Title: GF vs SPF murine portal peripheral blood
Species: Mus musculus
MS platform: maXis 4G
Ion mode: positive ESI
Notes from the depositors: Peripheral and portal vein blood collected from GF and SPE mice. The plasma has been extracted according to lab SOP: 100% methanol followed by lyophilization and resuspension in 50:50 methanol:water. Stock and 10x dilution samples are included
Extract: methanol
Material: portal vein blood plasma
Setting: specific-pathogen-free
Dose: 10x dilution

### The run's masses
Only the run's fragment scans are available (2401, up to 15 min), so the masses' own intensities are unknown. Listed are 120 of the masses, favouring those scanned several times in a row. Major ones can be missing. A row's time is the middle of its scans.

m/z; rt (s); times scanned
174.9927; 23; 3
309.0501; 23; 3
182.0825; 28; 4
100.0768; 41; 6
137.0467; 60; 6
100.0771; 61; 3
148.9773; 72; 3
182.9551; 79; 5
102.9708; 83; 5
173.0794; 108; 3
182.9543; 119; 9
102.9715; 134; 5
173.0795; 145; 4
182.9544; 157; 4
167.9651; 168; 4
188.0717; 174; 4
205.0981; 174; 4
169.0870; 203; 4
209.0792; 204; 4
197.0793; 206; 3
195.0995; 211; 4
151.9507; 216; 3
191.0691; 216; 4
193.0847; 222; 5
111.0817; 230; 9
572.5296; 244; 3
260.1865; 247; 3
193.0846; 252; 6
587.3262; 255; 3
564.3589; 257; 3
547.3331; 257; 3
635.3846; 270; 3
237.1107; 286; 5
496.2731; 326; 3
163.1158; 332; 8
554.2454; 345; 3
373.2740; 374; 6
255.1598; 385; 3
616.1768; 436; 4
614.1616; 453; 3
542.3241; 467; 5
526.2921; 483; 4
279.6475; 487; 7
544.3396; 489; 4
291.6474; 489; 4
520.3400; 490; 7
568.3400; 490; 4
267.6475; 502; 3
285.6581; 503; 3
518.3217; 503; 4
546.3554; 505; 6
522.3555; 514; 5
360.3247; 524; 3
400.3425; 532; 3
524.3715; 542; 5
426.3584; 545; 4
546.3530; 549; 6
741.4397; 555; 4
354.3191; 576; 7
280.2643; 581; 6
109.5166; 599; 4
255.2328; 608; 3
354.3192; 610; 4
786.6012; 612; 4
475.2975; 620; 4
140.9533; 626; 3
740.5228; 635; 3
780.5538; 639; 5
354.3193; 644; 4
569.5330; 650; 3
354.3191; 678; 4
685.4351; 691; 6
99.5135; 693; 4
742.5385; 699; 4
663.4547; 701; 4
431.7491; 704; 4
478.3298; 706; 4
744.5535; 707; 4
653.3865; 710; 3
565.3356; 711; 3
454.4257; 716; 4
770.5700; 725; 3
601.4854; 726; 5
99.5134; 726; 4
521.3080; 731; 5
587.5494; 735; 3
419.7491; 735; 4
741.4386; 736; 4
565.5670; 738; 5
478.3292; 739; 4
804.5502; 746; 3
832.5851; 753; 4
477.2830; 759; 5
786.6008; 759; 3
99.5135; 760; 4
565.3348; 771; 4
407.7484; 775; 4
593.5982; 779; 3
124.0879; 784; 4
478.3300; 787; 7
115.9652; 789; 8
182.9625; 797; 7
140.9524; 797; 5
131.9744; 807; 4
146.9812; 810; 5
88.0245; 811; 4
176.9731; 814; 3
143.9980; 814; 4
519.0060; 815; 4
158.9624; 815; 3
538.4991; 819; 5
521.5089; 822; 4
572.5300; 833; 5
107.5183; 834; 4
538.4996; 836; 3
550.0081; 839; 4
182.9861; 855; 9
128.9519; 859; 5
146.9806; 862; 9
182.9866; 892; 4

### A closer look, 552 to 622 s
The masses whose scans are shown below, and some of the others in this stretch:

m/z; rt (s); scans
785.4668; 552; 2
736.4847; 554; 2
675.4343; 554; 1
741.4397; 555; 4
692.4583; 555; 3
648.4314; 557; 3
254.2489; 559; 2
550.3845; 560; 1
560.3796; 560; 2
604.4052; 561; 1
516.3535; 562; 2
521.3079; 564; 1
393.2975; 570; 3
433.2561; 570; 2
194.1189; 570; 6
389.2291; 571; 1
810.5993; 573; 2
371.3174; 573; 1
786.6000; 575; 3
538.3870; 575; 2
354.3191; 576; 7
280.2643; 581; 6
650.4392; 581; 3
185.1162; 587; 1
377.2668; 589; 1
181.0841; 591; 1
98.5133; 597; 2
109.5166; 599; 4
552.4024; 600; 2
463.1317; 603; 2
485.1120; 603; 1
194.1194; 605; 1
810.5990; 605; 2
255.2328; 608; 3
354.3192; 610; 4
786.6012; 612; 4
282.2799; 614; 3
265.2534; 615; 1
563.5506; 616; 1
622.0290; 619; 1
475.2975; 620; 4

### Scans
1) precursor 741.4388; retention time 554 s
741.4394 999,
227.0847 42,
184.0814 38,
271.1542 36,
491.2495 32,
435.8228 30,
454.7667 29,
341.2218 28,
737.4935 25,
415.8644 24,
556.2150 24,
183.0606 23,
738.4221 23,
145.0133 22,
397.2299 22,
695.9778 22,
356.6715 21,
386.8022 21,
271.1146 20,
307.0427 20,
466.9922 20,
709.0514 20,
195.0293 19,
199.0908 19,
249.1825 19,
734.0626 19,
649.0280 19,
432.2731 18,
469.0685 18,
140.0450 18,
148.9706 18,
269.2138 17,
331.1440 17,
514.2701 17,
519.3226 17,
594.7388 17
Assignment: Ion formula probably C37H66NaO13+. Another ion of the same compound would help confirm this.

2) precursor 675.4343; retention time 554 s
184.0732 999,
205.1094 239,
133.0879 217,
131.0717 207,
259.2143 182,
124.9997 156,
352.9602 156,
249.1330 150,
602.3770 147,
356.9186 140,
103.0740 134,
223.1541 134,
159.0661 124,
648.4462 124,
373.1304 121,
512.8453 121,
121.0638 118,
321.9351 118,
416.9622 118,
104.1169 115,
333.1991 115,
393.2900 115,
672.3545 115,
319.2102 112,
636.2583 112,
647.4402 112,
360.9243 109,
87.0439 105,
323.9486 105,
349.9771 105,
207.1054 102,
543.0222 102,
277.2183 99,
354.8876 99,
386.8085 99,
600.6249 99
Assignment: Unassigned.

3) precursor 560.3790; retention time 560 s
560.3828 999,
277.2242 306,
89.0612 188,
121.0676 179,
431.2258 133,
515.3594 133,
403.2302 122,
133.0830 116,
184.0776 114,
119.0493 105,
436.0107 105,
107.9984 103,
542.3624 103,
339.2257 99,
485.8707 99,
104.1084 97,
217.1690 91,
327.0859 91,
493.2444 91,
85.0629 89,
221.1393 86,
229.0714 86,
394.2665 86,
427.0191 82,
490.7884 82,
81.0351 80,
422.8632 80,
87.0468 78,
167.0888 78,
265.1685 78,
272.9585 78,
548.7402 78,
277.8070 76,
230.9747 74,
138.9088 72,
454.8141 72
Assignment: Neutral losses: CH3NO to 515.3594.

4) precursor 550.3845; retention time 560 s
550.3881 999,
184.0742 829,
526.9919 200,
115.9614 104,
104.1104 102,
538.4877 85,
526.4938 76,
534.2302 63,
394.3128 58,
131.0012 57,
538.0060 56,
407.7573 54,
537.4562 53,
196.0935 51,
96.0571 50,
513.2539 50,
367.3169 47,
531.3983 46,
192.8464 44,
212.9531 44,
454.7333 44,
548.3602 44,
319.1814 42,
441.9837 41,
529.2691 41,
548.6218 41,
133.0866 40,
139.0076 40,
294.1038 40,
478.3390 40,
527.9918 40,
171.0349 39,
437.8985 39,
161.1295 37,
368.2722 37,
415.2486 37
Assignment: A weak lead: LPC 20:1, C28H56NO7P, [M+H]+.
Peak assignments:
- 184.0742 = C5H15NO4P+
- 394.3128 = C20H45NO4P+
- 550.3881 = precursor

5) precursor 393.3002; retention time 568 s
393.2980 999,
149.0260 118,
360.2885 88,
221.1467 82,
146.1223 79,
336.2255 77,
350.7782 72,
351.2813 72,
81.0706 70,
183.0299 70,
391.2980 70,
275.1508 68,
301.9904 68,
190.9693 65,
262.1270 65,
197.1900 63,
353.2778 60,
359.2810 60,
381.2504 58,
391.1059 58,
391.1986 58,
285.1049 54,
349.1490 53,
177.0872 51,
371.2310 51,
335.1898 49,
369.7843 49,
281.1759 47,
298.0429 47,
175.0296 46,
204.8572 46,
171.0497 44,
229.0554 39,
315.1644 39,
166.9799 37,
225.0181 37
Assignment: No annotation.

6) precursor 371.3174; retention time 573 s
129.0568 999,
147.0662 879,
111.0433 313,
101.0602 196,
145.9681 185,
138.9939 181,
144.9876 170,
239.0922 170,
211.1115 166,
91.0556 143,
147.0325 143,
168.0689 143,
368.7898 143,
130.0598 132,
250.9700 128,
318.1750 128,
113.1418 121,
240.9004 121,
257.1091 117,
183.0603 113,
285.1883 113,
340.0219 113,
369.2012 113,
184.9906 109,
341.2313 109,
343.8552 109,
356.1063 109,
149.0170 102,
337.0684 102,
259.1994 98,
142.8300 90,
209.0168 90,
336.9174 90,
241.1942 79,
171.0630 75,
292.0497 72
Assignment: Ion formula C22H43O4+; adduct and structure open. A better scan would help confirm this. Some main peaks are unassigned, so the spectrum may be mixed.

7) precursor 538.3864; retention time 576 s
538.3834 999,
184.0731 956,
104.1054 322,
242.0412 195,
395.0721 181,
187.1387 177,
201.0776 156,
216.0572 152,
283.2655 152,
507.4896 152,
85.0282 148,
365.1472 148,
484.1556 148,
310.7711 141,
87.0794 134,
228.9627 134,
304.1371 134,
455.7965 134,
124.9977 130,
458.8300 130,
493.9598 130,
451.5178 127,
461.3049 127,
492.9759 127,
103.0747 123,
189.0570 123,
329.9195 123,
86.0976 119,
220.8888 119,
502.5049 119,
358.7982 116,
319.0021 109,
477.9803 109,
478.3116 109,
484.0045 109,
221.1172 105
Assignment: No annotation.

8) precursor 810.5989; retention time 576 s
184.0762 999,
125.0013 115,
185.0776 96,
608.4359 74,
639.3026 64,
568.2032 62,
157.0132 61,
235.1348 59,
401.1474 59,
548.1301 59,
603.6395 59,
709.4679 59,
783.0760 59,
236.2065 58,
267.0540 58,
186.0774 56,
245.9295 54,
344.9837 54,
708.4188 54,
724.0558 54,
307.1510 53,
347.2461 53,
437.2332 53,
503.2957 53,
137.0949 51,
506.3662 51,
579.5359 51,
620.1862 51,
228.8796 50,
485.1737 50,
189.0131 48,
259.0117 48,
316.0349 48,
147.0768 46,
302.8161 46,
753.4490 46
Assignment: Probably PC 38:4, C46H84NO8P, as [M+H]+.
Peak assignments:
- 125.0013 = C2H6O4P+
- 157.0132 = C6H5O5+
- 184.0762 = C12H10NO+
- 186.0774 = C8H12NO4+
- 235.1348 = C14H19O3+
- 307.1510 = C24H19+
- 506.3662 = C26H53NO6P+
- 579.5359 = C37H71O4+
- 608.4359 = C31H63NO8P+

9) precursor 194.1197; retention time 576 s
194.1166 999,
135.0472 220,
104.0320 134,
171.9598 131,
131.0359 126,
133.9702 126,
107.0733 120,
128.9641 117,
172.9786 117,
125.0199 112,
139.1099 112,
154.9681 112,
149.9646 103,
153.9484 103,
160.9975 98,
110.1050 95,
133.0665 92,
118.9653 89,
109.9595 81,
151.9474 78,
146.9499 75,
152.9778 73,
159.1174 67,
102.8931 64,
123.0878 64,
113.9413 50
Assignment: Neutral losses: C3H9N to 135.0472.

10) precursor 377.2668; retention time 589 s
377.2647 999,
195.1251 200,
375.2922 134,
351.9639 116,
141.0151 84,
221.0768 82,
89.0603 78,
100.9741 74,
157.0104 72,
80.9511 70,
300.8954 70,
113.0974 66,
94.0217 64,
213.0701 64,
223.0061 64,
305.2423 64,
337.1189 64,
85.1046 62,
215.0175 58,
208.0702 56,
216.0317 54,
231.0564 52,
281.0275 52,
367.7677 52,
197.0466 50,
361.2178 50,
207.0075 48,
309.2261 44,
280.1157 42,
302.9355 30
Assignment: No annotation.

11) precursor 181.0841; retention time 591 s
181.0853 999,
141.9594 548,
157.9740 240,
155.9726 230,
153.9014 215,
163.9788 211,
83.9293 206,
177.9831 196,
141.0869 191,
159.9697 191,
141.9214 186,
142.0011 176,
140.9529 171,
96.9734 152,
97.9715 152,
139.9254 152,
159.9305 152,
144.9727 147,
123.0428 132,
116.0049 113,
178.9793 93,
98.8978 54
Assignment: Likely inorganic or metal-containing ion. A better scan would help confirm this.

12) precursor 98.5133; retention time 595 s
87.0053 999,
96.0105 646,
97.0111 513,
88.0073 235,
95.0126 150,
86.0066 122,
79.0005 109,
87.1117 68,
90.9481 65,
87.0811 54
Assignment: No confident match or formula.

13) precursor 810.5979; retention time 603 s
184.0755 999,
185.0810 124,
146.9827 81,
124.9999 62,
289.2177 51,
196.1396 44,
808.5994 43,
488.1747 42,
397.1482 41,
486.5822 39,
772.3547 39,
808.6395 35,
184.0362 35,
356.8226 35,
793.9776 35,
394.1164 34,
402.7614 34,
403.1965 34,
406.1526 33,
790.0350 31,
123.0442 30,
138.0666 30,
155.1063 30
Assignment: Ion C46H85NO8P+, likely [M+H]+ of C46H84NO8P; structure open. Class: Glycerophospholipids.
Peak assignments:
- 124.9999 = C2H6O4P+
- 184.0755 = C5H15NO4P+
- 289.2177 = C19H29O2+

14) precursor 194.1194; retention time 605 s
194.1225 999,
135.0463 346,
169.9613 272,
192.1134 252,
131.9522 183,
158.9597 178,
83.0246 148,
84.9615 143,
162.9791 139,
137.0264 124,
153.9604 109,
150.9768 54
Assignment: Neutral losses: C3H9N to 135.0463.

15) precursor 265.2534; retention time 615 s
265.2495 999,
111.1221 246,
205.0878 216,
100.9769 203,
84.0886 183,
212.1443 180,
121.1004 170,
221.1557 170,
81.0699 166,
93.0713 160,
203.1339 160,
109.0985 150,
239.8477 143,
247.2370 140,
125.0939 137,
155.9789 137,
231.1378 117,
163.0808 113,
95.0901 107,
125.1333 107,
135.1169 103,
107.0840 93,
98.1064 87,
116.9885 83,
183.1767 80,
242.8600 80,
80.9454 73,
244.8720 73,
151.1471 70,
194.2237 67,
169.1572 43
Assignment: Not annotated.

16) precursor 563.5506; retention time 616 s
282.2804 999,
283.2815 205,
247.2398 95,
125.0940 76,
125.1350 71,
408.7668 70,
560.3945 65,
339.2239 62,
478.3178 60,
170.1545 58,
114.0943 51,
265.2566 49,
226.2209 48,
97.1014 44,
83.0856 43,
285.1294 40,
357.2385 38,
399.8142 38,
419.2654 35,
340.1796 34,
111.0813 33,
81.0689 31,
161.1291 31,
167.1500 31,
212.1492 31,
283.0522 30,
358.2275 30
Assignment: Ion formula probably C36H71N2O2+.
Peak assignments:
- 83.0856 = C6H11+
- 97.1014 = C7H13+
- 170.1545 = C10H20NO+
- 247.2398 = C13H31N2O2+
- 282.2804 = C18H36NO+

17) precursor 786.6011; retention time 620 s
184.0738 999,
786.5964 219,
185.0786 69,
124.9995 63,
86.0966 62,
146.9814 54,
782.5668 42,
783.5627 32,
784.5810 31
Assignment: Ion formula C44H85NO8P+; adduct and structure open. Class: Glycerophospholipids. A better scan would help confirm this.
Peak assignments:
- 86.0966 = C5H12N+
- 184.0738 = C5H15NO4P+
- 786.5964 = precursor

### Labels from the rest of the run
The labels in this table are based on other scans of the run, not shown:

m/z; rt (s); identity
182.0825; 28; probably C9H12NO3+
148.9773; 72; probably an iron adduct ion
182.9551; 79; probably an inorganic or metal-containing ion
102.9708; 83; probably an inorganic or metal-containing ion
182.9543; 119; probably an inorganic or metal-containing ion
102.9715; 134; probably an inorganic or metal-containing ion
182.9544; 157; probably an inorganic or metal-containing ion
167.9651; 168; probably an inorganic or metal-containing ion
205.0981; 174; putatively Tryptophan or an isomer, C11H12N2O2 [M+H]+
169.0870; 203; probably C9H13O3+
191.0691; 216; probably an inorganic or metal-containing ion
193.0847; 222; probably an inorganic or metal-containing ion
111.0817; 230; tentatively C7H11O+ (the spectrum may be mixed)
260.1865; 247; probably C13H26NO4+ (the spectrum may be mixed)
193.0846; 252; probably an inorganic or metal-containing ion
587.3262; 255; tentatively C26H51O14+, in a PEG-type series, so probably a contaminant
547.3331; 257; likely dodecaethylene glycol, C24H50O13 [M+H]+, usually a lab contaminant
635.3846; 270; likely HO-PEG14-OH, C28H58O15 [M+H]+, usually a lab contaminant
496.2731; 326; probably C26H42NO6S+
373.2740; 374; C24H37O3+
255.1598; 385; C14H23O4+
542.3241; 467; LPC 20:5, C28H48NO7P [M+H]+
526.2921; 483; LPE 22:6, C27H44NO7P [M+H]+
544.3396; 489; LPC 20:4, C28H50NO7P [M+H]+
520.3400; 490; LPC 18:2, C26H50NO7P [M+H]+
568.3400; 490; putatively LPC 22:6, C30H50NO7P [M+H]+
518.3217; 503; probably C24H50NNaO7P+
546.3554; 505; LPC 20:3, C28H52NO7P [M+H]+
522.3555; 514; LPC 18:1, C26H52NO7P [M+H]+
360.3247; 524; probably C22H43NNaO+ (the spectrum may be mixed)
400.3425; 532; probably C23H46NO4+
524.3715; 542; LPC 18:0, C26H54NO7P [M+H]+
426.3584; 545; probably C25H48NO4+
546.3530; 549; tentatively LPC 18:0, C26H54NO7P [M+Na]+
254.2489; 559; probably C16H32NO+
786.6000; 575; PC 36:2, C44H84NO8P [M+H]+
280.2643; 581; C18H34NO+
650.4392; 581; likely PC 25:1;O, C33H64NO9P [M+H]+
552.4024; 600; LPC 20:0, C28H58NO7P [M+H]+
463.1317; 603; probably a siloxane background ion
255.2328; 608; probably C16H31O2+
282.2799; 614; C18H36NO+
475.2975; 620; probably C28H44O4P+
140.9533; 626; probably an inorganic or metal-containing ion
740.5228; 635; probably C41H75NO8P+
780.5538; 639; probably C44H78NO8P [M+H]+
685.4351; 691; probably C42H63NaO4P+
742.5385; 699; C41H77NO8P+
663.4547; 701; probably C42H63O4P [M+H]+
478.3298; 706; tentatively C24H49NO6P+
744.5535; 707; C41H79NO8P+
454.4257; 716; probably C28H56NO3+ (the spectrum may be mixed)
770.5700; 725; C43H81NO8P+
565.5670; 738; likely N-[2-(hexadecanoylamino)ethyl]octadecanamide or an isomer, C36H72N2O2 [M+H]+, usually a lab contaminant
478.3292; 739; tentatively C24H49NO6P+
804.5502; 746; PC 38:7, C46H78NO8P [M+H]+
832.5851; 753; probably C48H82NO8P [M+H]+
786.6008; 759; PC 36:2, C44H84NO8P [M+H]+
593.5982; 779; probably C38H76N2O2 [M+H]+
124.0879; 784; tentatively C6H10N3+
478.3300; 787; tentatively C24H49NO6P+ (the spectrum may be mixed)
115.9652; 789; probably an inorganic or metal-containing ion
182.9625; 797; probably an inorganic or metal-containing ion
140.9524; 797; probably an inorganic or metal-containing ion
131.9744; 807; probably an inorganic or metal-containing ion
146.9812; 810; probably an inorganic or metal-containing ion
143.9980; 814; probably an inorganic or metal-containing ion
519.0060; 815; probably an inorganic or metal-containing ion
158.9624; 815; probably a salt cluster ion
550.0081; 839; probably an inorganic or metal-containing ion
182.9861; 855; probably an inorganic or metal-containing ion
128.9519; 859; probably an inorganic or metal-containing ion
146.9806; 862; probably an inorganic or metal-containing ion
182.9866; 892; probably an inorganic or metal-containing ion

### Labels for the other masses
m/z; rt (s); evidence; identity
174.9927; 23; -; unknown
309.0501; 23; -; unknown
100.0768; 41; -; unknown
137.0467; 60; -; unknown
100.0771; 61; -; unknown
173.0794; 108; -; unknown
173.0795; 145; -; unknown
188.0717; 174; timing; probably [M+H-NH3]+ of the molecule that gives 205.0981 (putatively Tryptophan or an isomer)
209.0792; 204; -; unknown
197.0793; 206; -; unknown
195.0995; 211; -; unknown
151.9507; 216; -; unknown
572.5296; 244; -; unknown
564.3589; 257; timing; probably [M+NH4]+ of the molecule that gives 547.3331 (likely dodecaethylene glycol), usually a lab contaminant
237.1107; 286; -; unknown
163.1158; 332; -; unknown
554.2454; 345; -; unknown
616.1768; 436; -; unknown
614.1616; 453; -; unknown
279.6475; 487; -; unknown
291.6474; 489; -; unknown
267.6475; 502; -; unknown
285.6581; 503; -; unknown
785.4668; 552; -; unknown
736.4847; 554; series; probably a PEG-type polymer or detergent, in a series 44.026 Da apart in neutral mass
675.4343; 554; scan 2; unknown
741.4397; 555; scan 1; tentatively C37H66NaO13+
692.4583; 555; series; probably a PEG-type polymer or detergent, in a series 44.026 Da apart in neutral mass
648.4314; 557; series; probably a PEG-type polymer or detergent, in a series 44.026 Da apart in neutral mass
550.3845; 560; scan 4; tentatively LPC 20:1, C28H56NO7P [M+H]+
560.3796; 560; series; probably a PEG-type polymer or detergent, in a series 44.026 Da apart in neutral mass
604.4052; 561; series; probably a PEG-type polymer or detergent, in a series 44.026 Da apart in neutral mass
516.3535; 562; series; probably a PEG-type polymer or detergent, in a series 44.026 Da apart in neutral mass
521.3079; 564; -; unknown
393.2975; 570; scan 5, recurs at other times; unknown (perhaps background, or a peak's tail)
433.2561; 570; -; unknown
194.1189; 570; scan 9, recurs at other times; unknown (perhaps background, or a peak's tail)
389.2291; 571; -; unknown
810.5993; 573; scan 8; likely PC 38:4, C46H84NO8P [M+H]+
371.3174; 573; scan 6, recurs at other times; probably C22H43O4+ (the spectrum may be mixed) (perhaps background, or a peak's tail)
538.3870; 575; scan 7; unknown
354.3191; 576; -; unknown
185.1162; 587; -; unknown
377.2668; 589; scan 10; unknown
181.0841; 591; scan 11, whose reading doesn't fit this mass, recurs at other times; unknown (perhaps background, or a peak's tail)
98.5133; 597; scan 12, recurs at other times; unknown (perhaps background, or a peak's tail)
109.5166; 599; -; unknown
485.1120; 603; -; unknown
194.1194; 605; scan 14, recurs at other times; unknown (perhaps background, or a peak's tail)
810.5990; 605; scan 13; probably C46H84NO8P [M+H]+
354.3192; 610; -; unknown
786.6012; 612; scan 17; probably C44H85NO8P+
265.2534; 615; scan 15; unknown
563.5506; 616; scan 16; tentatively C36H71N2O2+
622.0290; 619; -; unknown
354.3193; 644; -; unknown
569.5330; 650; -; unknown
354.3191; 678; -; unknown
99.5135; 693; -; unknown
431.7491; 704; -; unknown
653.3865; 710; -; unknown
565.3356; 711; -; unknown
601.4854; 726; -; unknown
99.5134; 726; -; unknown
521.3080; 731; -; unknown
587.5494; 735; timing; probably [M+Na]+ of the molecule that gives 565.5670 (likely N-[2-(hexadecanoylamino)ethyl]octadecanamide or an isomer), usually a lab contaminant
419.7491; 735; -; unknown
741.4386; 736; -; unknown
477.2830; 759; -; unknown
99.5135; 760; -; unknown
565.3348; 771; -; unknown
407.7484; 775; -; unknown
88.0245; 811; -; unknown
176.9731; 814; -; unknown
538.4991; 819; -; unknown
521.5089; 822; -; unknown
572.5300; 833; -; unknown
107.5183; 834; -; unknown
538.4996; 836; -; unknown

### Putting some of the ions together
- At 174 s, 2 masses probably come from one molecule, putatively Tryptophan or an isomer (C11H12N2O2): 205.0981 [M+H]+ and 188.0717 [M+H-NH3]+.
- At 257 s, 2 masses probably come from one molecule, likely dodecaethylene glycol (C24H50O13), usually a lab contaminant: 547.3331 [M+H]+ and 564.3589 [M+NH4]+.
- At 738 s, 2 masses probably come from one molecule, likely N-[2-(hexadecanoylamino)ethyl]octadecanamide or an isomer (C36H72N2O2), usually a lab contaminant: 565.5670 [M+H]+ and 587.5494 [M+Na]+.